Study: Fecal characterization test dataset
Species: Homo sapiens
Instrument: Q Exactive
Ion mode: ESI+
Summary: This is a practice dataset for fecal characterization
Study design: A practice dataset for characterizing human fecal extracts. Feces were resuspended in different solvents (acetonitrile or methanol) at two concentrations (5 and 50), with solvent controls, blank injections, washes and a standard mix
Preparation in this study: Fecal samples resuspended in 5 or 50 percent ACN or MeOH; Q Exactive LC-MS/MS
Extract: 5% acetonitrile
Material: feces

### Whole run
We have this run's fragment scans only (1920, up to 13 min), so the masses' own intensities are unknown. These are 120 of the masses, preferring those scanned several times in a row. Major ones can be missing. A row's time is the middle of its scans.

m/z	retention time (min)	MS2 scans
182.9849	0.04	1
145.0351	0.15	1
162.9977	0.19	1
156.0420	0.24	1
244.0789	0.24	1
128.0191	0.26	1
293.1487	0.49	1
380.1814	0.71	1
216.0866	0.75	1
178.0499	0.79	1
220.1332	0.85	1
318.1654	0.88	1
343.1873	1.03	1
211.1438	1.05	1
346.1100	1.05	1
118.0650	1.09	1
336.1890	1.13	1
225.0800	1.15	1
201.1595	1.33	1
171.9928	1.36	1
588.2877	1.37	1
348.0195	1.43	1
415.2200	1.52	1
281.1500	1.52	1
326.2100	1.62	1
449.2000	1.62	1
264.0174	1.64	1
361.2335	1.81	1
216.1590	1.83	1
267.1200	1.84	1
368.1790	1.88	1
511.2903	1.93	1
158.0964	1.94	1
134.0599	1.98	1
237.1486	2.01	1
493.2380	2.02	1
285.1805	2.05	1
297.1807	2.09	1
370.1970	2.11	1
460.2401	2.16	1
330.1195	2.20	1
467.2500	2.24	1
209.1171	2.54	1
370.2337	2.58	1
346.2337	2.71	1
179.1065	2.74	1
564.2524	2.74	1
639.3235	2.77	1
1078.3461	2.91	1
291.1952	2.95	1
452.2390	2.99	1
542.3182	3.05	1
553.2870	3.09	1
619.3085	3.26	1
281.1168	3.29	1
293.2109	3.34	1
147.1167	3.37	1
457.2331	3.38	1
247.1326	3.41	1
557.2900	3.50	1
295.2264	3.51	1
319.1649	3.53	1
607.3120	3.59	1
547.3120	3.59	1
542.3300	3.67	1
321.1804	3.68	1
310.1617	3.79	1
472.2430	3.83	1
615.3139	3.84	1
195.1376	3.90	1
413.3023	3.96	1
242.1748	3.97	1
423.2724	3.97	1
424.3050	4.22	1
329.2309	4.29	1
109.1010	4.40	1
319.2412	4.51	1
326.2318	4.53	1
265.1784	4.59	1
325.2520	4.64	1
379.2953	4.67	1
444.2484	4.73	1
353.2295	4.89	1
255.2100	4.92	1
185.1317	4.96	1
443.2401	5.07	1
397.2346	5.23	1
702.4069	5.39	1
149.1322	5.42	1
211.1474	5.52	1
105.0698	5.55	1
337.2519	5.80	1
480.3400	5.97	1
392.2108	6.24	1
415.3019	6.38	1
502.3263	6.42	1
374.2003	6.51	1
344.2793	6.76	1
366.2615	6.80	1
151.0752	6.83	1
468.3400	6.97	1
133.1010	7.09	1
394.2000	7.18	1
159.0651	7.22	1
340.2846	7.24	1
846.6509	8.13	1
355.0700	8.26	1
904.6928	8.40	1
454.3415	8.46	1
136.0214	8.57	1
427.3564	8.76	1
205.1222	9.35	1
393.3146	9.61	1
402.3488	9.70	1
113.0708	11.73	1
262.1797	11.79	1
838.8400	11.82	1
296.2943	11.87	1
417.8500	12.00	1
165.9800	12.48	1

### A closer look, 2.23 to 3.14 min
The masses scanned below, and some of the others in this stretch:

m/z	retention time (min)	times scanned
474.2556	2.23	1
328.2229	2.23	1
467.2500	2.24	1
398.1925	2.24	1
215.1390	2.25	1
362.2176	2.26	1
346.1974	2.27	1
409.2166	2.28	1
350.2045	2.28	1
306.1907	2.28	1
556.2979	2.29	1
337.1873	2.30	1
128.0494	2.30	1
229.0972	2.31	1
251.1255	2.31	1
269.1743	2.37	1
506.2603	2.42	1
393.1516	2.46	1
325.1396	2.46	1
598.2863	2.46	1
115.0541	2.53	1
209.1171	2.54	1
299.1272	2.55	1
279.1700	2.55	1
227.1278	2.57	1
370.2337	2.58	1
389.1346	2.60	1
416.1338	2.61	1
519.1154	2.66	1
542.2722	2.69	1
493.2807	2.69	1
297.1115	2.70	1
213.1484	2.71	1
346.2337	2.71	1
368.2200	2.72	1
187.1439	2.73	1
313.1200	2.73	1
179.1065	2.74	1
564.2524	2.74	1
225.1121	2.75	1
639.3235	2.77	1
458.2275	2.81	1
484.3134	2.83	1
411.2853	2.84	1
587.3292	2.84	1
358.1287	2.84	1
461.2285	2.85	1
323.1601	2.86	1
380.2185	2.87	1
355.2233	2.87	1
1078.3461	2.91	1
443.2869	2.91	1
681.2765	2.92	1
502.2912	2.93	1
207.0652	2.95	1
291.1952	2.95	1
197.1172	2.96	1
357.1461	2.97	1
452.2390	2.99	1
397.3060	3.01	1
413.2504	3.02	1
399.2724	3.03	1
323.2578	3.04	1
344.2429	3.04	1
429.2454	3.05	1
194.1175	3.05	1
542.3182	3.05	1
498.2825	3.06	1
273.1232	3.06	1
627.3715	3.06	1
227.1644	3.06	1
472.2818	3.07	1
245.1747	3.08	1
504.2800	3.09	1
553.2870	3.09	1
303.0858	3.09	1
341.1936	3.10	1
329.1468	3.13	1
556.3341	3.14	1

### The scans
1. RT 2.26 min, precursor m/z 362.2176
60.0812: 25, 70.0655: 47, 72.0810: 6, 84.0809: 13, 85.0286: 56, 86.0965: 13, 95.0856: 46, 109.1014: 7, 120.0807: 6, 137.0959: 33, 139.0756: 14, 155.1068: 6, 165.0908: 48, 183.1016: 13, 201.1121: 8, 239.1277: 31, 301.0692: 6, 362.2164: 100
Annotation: Likely the lipid CAR 10:1;O3 (C17H31NO7, [M+H]+).
Peak assignments: 60.0812 = C3H10N+; 70.0655 = C4H8N+; 72.0810 = C4H10N+; 84.0809 = C5H10N+; 85.0286 = C4H5O2+; 86.0965 = C5H12N+; 95.0856 = C7H11+; 109.1014 = C8H13+; 120.0807 = C8H10N+; 137.0959 = C9H13O+; 139.0756 = C8H11O2+; 155.1068 = C9H15O2+; 165.0908 = C10H13O2+; 183.1016 = C10H15O3+; 201.1121 = C10H17O4+; 362.2164 = C17H32NO7+ (precursor)

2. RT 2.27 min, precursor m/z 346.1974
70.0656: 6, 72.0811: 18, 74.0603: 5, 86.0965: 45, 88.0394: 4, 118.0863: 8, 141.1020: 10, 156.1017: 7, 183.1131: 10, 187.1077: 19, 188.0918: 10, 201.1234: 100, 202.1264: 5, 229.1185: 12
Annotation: [M+H]+ of C15H27N3O6; a weak lead is Asp-Leu-Val, CC(C)CC(NC(=O)C(N)CC(=O)O)C(=O)NC(C(=O)O)C(C)C or something close to it.
Chance of each structure for C15H27N3O6 [M+H]+: Asp-Leu-Val, CC(C)CC(NC(=O)C(N)CC(=O)O)C(=O)NC(C(=O)O)C(C)C: 0.08; Asp-Ile-Val, CCC(C)C(NC(=O)C(N)CC(=O)O)C(=O)NC(C(=O)O)C(C)C: 0.07; not listed: 0.85
Peak assignments: 70.0656 = C4H8N+; 72.0811 = C4H10N+; 74.0603 = C3H8NO+; 86.0965 = C5H12N+; 88.0394 = C3H6NO2+; 118.0863 = C5H12NO2+; 141.1020 = C7H13N2O+; 156.1017 = C8H14NO2+; 183.1131 = C9H15N2O2+; 187.1077 = C8H15N2O3+; 188.0918 = C8H14NO4+; 201.1234 = C9H17N2O3+; 229.1185 = C10H17N2O4+

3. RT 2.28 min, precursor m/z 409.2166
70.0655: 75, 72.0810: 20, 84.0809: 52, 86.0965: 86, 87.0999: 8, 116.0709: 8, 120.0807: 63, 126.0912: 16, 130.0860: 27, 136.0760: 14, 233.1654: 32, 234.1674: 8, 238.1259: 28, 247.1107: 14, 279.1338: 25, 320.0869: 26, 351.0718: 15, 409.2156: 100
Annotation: By mass alone: 136.0760 C8H10NO+, 126.0912 C7H12NO+, 120.0807 C8H10N+, 116.0709 C5H10NO2+, 86.0965 C5H12N+, 84.0809 C5H10N+, 72.0810 C4H10N+, 70.0655 C4H8N+. Possible markers: 136.0760 (tyrosine immonium), 120.0807 (phenylalanine immonium), 86.0965 (leucine or isoleucine immonium). Candidate ion formulas, none certain: C17H33N2O9+, score 0.12.

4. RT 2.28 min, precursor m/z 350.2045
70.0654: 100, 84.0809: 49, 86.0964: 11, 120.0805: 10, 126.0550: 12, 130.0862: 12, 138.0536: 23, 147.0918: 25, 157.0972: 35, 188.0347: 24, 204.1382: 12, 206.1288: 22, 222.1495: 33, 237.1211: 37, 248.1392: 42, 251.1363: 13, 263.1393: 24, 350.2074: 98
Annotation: By mass alone: 157.0972 C7H13N2O2+, 147.0918 C9H11N2+, 130.0862 C6H12NO2+, 126.0550 C6H8NO2+, 120.0805 C8H10N+, 86.0964 C5H12N+, 84.0809 C5H10N+, 70.0654 C4H8N+. Possible markers: 84.0809 (lysine or pipecolate immonium), 70.0654 (proline immonium).

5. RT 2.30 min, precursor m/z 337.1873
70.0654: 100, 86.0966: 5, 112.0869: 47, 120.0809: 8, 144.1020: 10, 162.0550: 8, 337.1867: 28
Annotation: Ion formula probably C16H25N4O4+. Another ion of the same compound would help confirm this.
Peak assignments: 70.0654 = C4H8N+; 86.0966 = C5H12N+; 112.0869 = C5H10N3+; 120.0809 = C8H10N+; 144.1020 = C7H14NO2+; 162.0550 = C9H8NO2+; 337.1867 = C16H25N4O4+ (precursor)

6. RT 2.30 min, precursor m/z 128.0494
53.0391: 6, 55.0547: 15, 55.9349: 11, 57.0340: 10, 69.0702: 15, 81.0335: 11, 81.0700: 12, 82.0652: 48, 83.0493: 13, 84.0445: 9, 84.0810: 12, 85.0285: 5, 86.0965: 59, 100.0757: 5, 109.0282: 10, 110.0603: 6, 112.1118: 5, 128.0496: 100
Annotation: By mass alone: 53.0391 C4H5+.

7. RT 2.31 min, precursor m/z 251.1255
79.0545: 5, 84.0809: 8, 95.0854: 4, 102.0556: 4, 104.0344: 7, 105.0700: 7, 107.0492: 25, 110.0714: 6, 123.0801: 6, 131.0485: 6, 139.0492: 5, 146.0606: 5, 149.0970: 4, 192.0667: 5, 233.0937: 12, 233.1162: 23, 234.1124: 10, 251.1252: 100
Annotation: Precursor loses H2O to 233.1162. By mass alone: 110.0714 C5H8N3+, 104.0344 C3H6NO3+, 102.0556 C4H8NO2+, 95.0854 C7H11+, 84.0809 C5H10N+, 79.0545 C6H7+. Possible markers: 110.0714 (histidine immonium), 84.0809 (lysine or pipecolate immonium).

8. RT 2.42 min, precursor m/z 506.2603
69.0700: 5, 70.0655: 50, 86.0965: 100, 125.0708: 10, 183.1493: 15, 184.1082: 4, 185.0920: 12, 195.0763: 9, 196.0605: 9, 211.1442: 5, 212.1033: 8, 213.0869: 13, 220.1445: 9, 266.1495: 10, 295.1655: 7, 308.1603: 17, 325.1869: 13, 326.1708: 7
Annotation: [M+H]+ of C24H35N5O7; a weak lead is CCC(C)C(NC(=O)C1CCCN1C(=O)C(N)CC(N)=O)C(=O)NC(Cc1ccc(O)cc1)C(=O)O or something close to it.
Chance of each structure for C24H35N5O7 [M+H]+: CCC(C)C(NC(=O)C1CCCN1C(=O)C(N)CC(N)=O)C(=O)NC(Cc1ccc(O)cc1)C(=O)O: 0.36; CC(C)CC(NC(=O)C1CCCN1C(=O)C(N)CC(N)=O)C(=O)NC(Cc1ccc(O)cc1)C(=O)O: 0.06; not listed: 0.58
Peak assignments: 69.0700 = C5H9+; 70.0655 = C4H8N+; 86.0965 = C5H12N+; 125.0708 = C6H9N2O+; 183.1493 = C10H19N2O+; 184.1082 = C8H14N3O2+; 185.0920 = C8H13N2O3+; 195.0763 = C9H11N2O3+; 196.0605 = C9H10NO4+; 211.1442 = C11H19N2O2+; 212.1033 = C9H14N3O3+; 213.0869 = C9H13N2O4+; 220.1445 = C12H18N3O+; 266.1495 = C13H20N3O3+; 295.1655 = C15H23N2O4+; 308.1603 = C15H22N3O4+; 325.1869 = C15H25N4O4+; 326.1708 = C15H24N3O5+

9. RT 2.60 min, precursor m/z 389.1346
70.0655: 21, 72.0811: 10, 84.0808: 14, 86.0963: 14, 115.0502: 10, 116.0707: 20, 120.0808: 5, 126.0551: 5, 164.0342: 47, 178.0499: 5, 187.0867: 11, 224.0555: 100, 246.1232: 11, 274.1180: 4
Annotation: Ion C19H21N2O7+, likely [M+H]+ of C19H20N2O7; structure open. Class: Carboxylic acids and derivatives. A better scan would help confirm this.
Peak assignments: 70.0655 = C4H8N+; 72.0811 = C4H10N+; 84.0808 = C5H10N+; 86.0963 = C5H12N+; 115.0502 = C4H7N2O2+; 116.0707 = C5H10NO2+; 120.0808 = C8H10N+; 126.0551 = C6H8NO2+; 164.0342 = C8H6NO3+; 178.0499 = C9H8NO3+; 187.0867 = C11H11N2O+; 224.0555 = C10H10NO5+

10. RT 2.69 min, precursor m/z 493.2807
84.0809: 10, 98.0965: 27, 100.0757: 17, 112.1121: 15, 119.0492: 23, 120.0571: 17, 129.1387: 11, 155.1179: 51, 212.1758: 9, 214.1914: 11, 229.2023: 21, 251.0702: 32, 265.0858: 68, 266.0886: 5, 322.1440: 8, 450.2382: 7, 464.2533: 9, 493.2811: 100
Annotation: [M+H]+ of C28H36N4O4; a weak lead is O=C1C2c3cc(ccc3OC2c2ccc(O)cc2)C2CC(O)=NCCCN1CCCCNCCCN2 or something close to it.
Chance of each structure for C28H36N4O4 [M+H]+: O=C1C2c3cc(ccc3OC2c2ccc(O)cc2)C2CC(O)=NCCCN1CCCCNCCCN2: 0.35; O=C1CC2NCCCNCCCCN(CCCN1)C(=O)C=Cc1ccc(O)c(c1)Oc1ccc2cc1: 0.12; O=C1CC2NCCCNCCCCN(CCCN1)C(=O)C1c3c(cccc32)OC1c1ccc(O)cc1: 0.11; O=C1CC2NCCCCNCCCN(CCCN1)C(=O)C1c3cc2ccc3OC1c1ccc(O)cc1: 0.06; not listed: 0.36
Peak assignments: 84.0809 = C5H10N+; 98.0965 = C6H12N+; 100.0757 = C5H10NO+; 112.1121 = C7H14N+; 119.0492 = C8H7O+; 120.0571 = C8H8O+•; 129.1387 = C7H17N2+; 155.1179 = C8H15N2O+; 212.1758 = C11H22N3O+; 214.1914 = C11H24N3O+; 229.2023 = C11H25N4O+; 251.0702 = C16H11O3+; 265.0858 = C17H13O3+; 322.1440 = C20H20NO3+; 450.2382 = C26H32N3O4+ loss of C2H5N; 464.2533 = C27H34N3O4+ loss of CH3N; 493.2811 = C28H37N4O4+ (precursor)

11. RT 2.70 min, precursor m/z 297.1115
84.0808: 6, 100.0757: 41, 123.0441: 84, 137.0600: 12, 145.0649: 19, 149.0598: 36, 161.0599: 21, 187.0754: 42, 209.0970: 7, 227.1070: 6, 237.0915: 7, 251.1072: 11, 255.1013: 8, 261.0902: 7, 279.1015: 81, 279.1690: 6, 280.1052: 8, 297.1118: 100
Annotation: Ion C18H17O4+, likely [M+H]+ of C18H16O4; structure open.
Chance of each structure: Oc1cc(O)cc(C=CC=CC=Cc2cc(O)cc(O)c2)c1 as [M+H]+: 0.30; 4'-Hydroxyenterolactone, O=C1OCC(Cc2ccc(O)c(O)c2)C1Cc1cccc(O)c1 as [M+H-H2O]+: 0.04; not listed: 0.66
Peak assignments: 123.0441 = C7H7O2+; 137.0600 = C8H9O2+; 145.0649 = C10H9O+; 149.0598 = C9H9O2+; 161.0599 = C10H9O2+; 187.0754 = C12H11O2+; 209.0970 = C15H13O+ loss of C3H4O3; 227.1070 = C15H15O2+ loss of C3H2O2; 237.0915 = C16H13O2+ loss of C2H4O2; 251.1072 = C17H15O2+ loss of CH2O2; 255.1013 = C16H15O3+ loss of C2H2O; 261.0902 = C18H13O2+ loss of 2 H2O; 279.1015 = C18H15O3+ loss of H2O; 297.1118 = C18H17O4+ (precursor)

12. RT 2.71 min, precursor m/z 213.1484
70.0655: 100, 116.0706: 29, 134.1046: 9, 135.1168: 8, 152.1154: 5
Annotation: By mass alone: 135.1168 C10H15+.

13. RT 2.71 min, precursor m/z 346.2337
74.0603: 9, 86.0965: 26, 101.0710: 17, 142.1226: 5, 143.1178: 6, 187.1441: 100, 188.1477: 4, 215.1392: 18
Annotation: Ion C16H32N3O5+, likely [M+H]+ of C16H31N3O5; structure open. Class: Polypeptides.
Chance of each structure for C16H31N3O5 [M+H]+: Thr-Ile-Ile, CCC(C)C(NC(=O)C(NC(=O)C(N)C(C)O)C(C)CC)C(=O)O: 0.13; Thr-Ile-Leu, CCC(C)C(NC(=O)C(N)C(C)O)C(=O)NC(CC(C)C)C(=O)O: 0.07; Thr-Leu-Ile, CCC(C)C(NC(=O)C(CC(C)C)NC(=O)C(N)C(C)O)C(=O)O: 0.05; not listed: 0.75
Peak assignments: 74.0603 = C3H8NO+; 86.0965 = C5H12N+; 101.0710 = C4H9N2O+; 142.1226 = C8H16NO+; 143.1178 = C7H15N2O+; 187.1441 = C9H19N2O2+; 215.1392 = C10H19N2O3+

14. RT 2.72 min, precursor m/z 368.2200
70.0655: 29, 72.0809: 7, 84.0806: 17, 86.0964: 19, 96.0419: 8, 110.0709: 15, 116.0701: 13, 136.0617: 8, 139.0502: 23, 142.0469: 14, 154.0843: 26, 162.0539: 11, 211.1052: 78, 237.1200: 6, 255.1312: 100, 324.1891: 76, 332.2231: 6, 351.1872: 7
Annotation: By mass alone: 139.0502 C6H7N2O2+, 136.0617 C5H6N5+, 116.0701 C5H10NO2+, 110.0709 C5H8N3+, 86.0964 C5H12N+, 84.0806 C5H10N+, 72.0809 C4H10N+, 70.0655 C4H8N+. Possible markers: 110.0709 (histidine immonium), 86.0964 (leucine or isoleucine immonium), 84.0806 (lysine or pipecolate immonium).

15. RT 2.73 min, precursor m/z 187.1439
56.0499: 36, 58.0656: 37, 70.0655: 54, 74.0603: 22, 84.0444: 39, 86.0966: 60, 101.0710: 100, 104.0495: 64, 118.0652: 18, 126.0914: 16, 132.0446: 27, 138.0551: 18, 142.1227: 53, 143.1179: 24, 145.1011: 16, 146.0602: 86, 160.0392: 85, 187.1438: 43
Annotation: Ion formula probably C9H19N2O2+. This spectrum alone may not be enough to confirm it.
Peak assignments: 56.0499 = C3H6N+; 58.0656 = C3H8N+; 70.0655 = C4H8N+; 74.0603 = C3H8NO+; 84.0444 = C4H6NO+; 86.0966 = C5H12N+; 101.0710 = C4H9N2O+ loss of C5H10O; 126.0914 = C7H12NO+ loss of C2H7NO; 142.1227 = C8H16NO+ loss of CH3NO; 143.1179 = C7H15N2O+ loss of C2H4O; 187.1438 = C9H19N2O2+ (precursor)

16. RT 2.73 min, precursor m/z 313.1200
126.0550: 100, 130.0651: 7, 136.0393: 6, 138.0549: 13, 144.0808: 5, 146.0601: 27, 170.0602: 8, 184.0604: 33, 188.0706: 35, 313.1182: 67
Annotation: By mass alone: 138.0549 C7H8NO2+, 130.0651 C9H8N+, 126.0550 C6H8NO2+. Candidate ion formulas, none certain: C14H21N2O4S+, score 0.35.

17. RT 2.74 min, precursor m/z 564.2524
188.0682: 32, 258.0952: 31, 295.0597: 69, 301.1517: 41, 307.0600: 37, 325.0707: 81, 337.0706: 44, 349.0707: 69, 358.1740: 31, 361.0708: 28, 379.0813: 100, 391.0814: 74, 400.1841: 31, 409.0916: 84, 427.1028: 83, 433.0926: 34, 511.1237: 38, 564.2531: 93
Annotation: The ion is C25H39N3NaO10+. Another ion of the same compound would help confirm this.

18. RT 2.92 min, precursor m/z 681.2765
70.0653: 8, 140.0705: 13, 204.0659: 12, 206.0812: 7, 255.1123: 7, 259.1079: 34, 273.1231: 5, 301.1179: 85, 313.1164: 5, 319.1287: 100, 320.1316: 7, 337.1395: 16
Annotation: By mass alone: 140.0705 C7H10NO2+, 70.0653 C4H8N+.

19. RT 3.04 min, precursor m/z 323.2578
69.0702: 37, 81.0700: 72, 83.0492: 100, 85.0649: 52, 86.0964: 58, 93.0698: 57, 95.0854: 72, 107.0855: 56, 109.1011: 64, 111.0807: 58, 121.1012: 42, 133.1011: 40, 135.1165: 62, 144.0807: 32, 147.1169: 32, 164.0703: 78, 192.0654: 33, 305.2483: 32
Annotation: Precursor loses H2O to 305.2483. By mass alone: 147.1169 C11H15+, 135.1165 C10H15+, 133.1011 C10H13+, 121.1012 C9H13+, 111.0807 C7H11O+, 109.1011 C8H13+, 107.0855 C8H11+, 95.0854 C7H11+, 93.0698 C7H9+, 86.0964 C5H12N+, 85.0649 C5H9O+, 83.0492 C5H7O+, 81.0700 C6H9+, 69.0702 C5H9+. Possible markers: 86.0964 (leucine or isoleucine immonium).

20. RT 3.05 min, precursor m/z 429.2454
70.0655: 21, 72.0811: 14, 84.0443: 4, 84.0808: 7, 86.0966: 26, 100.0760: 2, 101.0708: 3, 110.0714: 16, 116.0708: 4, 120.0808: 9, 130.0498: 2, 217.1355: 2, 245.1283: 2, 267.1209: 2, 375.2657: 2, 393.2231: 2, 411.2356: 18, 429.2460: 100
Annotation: Precursor loses H2O to 411.2356. Candidate ion formulas, none certain: C18H33N6O6+, score 0.67. Top candidate: [M+H]+ of C18H32N6O6. If C18H33N6O6+: fragment formulas: 411.2356 C18H31N6O5+, 393.2231 C18H29N6O4+, 267.1209 C10H15N6O3+, 130.0498 C5H8NO3+, 120.0808 C8H10N+, 116.0708 C5H10NO2+, 110.0714 C5H8N3+, 101.0708 C4H9N2O+, 100.0760 C5H10NO+, 86.0966 C5H12N+, 84.0808 C5H10N+, 84.0443 C4H6NO+, 72.0811 C4H10N+, 70.0655 C4H8N+.

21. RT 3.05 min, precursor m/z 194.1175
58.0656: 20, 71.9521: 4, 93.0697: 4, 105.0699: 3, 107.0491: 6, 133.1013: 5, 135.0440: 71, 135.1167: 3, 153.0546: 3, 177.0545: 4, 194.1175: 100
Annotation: [M]+ of C11H16NO2; a weak lead is (4-carboxyphenyl)methyl-trimethylazanium, C[N+](C)(C)Cc1ccc(C(=O)O)cc1 or something close to it.
Chance of each structure for C11H16NO2 [M]+: (4-carboxyphenyl)methyl-trimethylazanium, C[N+](C)(C)Cc1ccc(C(=O)O)cc1: 0.33; (3-carboxyphenyl)methyl-trimethylazanium, C[N+](C)(C)Cc1cccc(C(=O)O)c1: 0.06; not listed: 0.61
Peak assignments: 58.0656 = C3H8N+; 93.0697 = C7H9+; 105.0699 = C8H9+ loss of C3H7NO2; 107.0491 = C7H7O+ loss of C4H9NO; 133.1013 = C10H13+ loss of CH3NO2; 135.0440 = C8H7O2+ loss of C3H9N; 135.1167 = C10H15+ loss of CHNO2; 194.1175 = C11H16NO2+ (precursor)

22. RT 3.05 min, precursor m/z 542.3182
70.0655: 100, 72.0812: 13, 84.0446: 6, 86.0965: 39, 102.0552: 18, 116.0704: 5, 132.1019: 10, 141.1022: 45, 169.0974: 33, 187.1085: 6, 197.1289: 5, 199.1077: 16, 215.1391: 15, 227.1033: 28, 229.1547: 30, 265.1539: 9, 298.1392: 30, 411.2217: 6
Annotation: Ion C25H44N5O8+, likely [M+H]+ of C25H43N5O8; structure open.
Peak assignments: 70.0655 = C4H8N+; 72.0812 = C4H10N+; 84.0446 = C4H6NO+; 86.0965 = C5H12N+; 102.0552 = C4H8NO2+; 116.0704 = C5H10NO2+; 132.1019 = C6H14NO2+; 141.1022 = C7H13N2O+; 169.0974 = C8H13N2O2+; 187.1085 = C8H15N2O3+; 197.1289 = C10H17N2O2+; 199.1077 = C9H15N2O3+; 215.1391 = C10H19N2O3+; 227.1033 = C10H15N2O4+; 229.1547 = C11H21N2O3+; 265.1539 = C14H21N2O3+; 298.1392 = C13H20N3O5+

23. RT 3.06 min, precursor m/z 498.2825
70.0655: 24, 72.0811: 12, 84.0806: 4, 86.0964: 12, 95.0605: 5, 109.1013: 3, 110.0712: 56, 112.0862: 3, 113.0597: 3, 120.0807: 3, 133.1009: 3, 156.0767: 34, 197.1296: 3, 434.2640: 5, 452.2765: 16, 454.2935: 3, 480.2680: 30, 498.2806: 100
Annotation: Precursor loses CH2O2 to 452.2765. By mass alone: 156.0767 C6H10N3O2+, 120.0807 C8H10N+, 113.0597 C6H9O2+, 110.0712 C5H8N3+, 109.1013 C8H13+, 95.0605 C5H7N2+, 86.0964 C5H12N+, 84.0806 C5H10N+, 72.0811 C4H10N+, 70.0655 C4H8N+. Possible markers: 110.0712 (histidine immonium), 86.0964 (leucine or isoleucine immonium), 70.0655 (proline immonium).

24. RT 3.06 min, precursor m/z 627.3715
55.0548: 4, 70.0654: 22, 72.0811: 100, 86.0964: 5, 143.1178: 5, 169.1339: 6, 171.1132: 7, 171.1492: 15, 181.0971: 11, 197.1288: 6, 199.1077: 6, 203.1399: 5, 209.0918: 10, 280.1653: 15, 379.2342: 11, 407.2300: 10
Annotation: Ion C29H51N6O9+, likely [M+H]+ of C29H50N6O9; structure open.
Chance of each structure for C29H50N6O9 [M+H]+: CC(C)CC(NC(=O)C(C)NC(=O)C(NC(=O)C(NC(=O)C1CCCN1C(=O)C(N)CCC(=O)O)C(C)C)C(C)C)C(=O)O (in silico): 0.12; not listed: 0.88
Peak assignments: 55.0548 = C4H7+; 70.0654 = C4H8N+; 72.0811 = C4H10N+; 86.0964 = C5H12N+; 143.1178 = C7H15N2O+; 169.1339 = C9H17N2O+; 171.1132 = C8H15N2O2+; 171.1492 = C9H19N2O+; 181.0971 = C9H13N2O2+; 197.1288 = C10H17N2O2+; 199.1077 = C9H15N2O3+; 203.1399 = C9H19N2O3+; 209.0918 = C10H13N2O3+; 280.1653 = C14H22N3O3+; 407.2300 = C20H31N4O5+

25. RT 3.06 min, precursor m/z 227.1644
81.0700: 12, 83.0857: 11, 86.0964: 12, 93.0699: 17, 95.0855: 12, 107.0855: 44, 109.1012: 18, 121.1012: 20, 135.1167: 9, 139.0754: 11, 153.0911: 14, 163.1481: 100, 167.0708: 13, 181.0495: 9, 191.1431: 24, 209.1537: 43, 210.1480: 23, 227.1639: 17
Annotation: Precursor loses H2O to 209.1537, 2 H2O to 191.1431, CH2O2 + H2O to 163.1481. By mass alone: 163.1481 C12H19+, 135.1167 C10H15+, 121.1012 C9H13+, 109.1012 C8H13+, 107.0855 C8H11+, 95.0855 C7H11+, 93.0699 C7H9+, 83.0857 C6H11+, 81.0700 C6H9+.

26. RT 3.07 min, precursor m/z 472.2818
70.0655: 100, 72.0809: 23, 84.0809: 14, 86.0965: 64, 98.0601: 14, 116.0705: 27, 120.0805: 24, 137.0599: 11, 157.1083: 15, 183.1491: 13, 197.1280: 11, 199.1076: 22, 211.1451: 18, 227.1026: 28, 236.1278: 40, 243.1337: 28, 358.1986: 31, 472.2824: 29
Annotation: By mass alone: 157.1083 C6H13N4O+, 120.0805 C8H10N+, 116.0705 C5H10NO2+, 98.0601 C5H8NO+, 86.0965 C5H12N+, 84.0809 C5H10N+, 72.0809 C4H10N+, 70.0655 C4H8N+. Possible markers: 120.0805 (phenylalanine immonium), 86.0965 (leucine or isoleucine immonium), 70.0655 (proline immonium).

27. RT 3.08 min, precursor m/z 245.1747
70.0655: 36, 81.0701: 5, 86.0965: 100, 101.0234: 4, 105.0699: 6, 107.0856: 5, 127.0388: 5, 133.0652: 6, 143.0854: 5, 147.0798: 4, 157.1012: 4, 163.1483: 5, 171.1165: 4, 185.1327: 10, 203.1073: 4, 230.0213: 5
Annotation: By mass alone: 86.0965 C5H12N+, 81.0701 C6H9+, 70.0655 C4H8N+. Possible markers: 86.0965 (leucine or isoleucine immonium), 70.0655 (proline immonium).

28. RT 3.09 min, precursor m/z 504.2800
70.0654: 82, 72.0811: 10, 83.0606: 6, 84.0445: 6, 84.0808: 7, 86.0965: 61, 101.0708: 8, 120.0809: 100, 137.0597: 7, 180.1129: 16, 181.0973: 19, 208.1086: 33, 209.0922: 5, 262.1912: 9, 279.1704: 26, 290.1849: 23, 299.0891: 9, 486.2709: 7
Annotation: Ion C25H38N5O6+, likely [M+H]+ of C25H37N5O6; structure open.
Peak assignments: 70.0654 = C4H8N+; 72.0811 = C4H10N+; 83.0606 = C4H7N2+; 84.0445 = C4H6NO+; 84.0808 = C5H10N+; 86.0965 = C5H12N+; 101.0708 = C4H9N2O+; 120.0809 = C8H10N+; 137.0597 = C8H9O2+; 180.1129 = C9H14N3O+; 181.0973 = C9H13N2O2+; 208.1086 = C10H14N3O2+; 209.0922 = C10H13N2O3+; 262.1912 = C15H24N3O+; 279.1704 = C15H23N2O3+; 486.2709 = C25H36N5O5+ loss of H2O

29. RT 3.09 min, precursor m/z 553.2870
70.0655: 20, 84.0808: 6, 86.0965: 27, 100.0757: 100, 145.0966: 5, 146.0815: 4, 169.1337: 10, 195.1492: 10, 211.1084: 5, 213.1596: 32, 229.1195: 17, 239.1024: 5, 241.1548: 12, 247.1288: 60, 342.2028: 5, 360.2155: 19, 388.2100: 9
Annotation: Ion formula probably C26H41N4O9+.
Peak assignments: 70.0655 = C4H8N+; 84.0808 = C5H10N+; 86.0965 = C5H12N+; 100.0757 = C5H10NO+; 145.0966 = C6H13N2O2+; 146.0815 = C6H12NO3+; 169.1337 = C9H17N2O+; 195.1492 = C11H19N2O+; 211.1084 = C10H15N2O3+; 213.1596 = C11H21N2O2+; 239.1024 = C11H15N2O4+; 241.1548 = C12H21N2O3+; 247.1288 = C10H19N2O5+; 342.2028 = C16H28N3O5+

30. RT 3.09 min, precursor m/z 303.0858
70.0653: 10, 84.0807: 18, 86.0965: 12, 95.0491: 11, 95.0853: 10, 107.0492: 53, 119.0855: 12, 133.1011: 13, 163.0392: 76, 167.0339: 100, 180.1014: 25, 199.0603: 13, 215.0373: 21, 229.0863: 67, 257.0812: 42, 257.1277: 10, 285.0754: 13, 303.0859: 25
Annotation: Precursor loses H2O to 285.0754, CH2O2 to 257.0812, C2H2O3 to 229.0863. By mass alone: 133.1011 C10H13+, 119.0855 C9H11+, 107.0492 C7H7O+, 95.0853 C7H11+, 95.0491 C6H7O+, 86.0965 C5H12N+, 84.0807 C5H10N+, 70.0653 C4H8N+. Possible markers: 84.0807 (lysine or pipecolate immonium).

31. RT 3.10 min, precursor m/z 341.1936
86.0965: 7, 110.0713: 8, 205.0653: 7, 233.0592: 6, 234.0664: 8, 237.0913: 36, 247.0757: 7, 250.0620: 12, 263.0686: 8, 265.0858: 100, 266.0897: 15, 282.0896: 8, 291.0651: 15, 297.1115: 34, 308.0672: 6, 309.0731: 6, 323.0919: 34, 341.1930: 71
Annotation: By mass alone: 110.0713 C5H8N3+, 86.0965 C5H12N+.

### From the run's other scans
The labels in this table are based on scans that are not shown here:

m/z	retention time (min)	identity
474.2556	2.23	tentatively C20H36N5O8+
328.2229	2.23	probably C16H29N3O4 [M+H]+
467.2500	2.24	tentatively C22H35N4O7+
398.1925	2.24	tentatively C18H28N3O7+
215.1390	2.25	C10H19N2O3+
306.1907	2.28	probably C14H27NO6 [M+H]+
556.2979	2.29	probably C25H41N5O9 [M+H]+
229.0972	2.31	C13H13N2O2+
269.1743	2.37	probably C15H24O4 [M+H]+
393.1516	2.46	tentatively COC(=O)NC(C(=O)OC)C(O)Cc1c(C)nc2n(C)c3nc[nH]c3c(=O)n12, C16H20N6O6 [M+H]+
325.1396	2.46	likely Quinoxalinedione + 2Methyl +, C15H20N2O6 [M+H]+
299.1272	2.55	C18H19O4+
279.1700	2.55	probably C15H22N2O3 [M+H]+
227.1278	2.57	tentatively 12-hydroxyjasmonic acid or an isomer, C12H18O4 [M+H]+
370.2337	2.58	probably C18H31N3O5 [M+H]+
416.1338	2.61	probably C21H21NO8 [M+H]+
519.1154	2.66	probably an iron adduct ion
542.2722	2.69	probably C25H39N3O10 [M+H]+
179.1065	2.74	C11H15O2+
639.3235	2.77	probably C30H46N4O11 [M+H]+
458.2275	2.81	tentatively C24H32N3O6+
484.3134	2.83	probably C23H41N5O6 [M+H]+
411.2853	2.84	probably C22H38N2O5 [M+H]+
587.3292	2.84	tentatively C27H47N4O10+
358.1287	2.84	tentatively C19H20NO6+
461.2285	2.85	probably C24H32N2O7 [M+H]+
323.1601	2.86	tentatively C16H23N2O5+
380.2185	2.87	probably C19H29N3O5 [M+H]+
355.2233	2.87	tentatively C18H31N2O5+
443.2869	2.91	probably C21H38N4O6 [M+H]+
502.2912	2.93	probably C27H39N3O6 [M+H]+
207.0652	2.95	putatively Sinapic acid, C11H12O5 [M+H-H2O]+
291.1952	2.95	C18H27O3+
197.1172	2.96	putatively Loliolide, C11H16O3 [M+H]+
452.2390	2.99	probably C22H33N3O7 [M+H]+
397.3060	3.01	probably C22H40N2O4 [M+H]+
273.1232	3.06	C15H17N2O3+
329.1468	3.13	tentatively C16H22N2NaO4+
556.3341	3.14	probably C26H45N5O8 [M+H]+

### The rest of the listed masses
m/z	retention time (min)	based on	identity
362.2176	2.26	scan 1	likely CAR 10:1;O3, C17H31NO7 [M+H]+
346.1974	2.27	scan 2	tentatively Asp-Leu-Val or an isomer, C15H27N3O6 [M+H]+
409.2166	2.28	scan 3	not assigned
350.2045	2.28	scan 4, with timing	probably [M+Na]+ of the molecule that gives 328.2229 (C16H29N3O4)
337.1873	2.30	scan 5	tentatively C16H25N4O4+
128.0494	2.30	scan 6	not assigned
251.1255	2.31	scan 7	not assigned
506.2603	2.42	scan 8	tentatively CCC(C)C(NC(=O)C1CCCN1C(=O)C(N)CC(N)=O)C(=O)NC(Cc1ccc(O)cc1)C(=O)O or an isomer, C24H35N5O7 [M+H]+
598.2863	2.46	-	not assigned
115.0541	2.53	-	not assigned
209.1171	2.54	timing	probably [M+H-H2O]+ of the molecule that gives 227.1278 (tentatively 12-hydroxyjasmonic acid or an isomer)
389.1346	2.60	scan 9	probably C19H20N2O7 [M+H]+
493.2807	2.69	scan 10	tentatively O=C1C2c3cc(ccc3OC2c2ccc(O)cc2)C2CC(O)=NCCCN1CCCCNCCCN2 or an isomer, C28H36N4O4 [M+H]+
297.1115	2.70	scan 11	probably C18H16O4 [M+H]+
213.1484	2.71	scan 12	not assigned
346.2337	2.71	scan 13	probably C16H31N3O5 [M+H]+
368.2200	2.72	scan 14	not assigned
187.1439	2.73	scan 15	tentatively C9H19N2O2+
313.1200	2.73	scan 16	not assigned
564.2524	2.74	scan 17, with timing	probably [M+Na]+ of the molecule that gives 542.2722 (C25H39N3O10)
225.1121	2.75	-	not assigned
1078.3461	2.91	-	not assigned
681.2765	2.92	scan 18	not assigned
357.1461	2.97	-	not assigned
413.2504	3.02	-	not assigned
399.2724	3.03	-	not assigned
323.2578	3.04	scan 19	not assigned
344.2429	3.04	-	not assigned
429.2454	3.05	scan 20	not assigned
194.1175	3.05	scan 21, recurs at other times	tentatively (4-carboxyphenyl)methyl-trimethylazanium or an isomer, C11H16NO2 [M]+, usually a lab contaminant (perhaps background, or a peak's tail)
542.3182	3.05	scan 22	probably C25H43N5O8 [M+H]+
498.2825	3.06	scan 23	not assigned
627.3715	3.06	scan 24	probably C29H50N6O9 [M+H]+
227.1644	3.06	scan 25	not assigned
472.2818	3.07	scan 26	not assigned
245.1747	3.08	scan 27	not assigned
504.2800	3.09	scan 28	probably C25H37N5O6 [M+H]+
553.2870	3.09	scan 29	tentatively C26H41N4O9+
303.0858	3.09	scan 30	not assigned
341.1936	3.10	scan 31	not assigned

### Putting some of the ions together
- At 2.23 min, 2 masses probably come from one molecule, C16H29N3O4: 328.2229 [M+H]+ and 350.2045 [M+Na]+.
- At 2.57 min, 2 masses probably come from one molecule, tentatively 12-hydroxyjasmonic acid or an isomer (C12H18O4): 227.1278 [M+H]+ and 209.1171 [M+H-H2O]+.
- At 2.69 min, 2 masses probably come from one molecule, C25H39N3O10: 542.2722 [M+H]+ and 564.2524 [M+Na]+.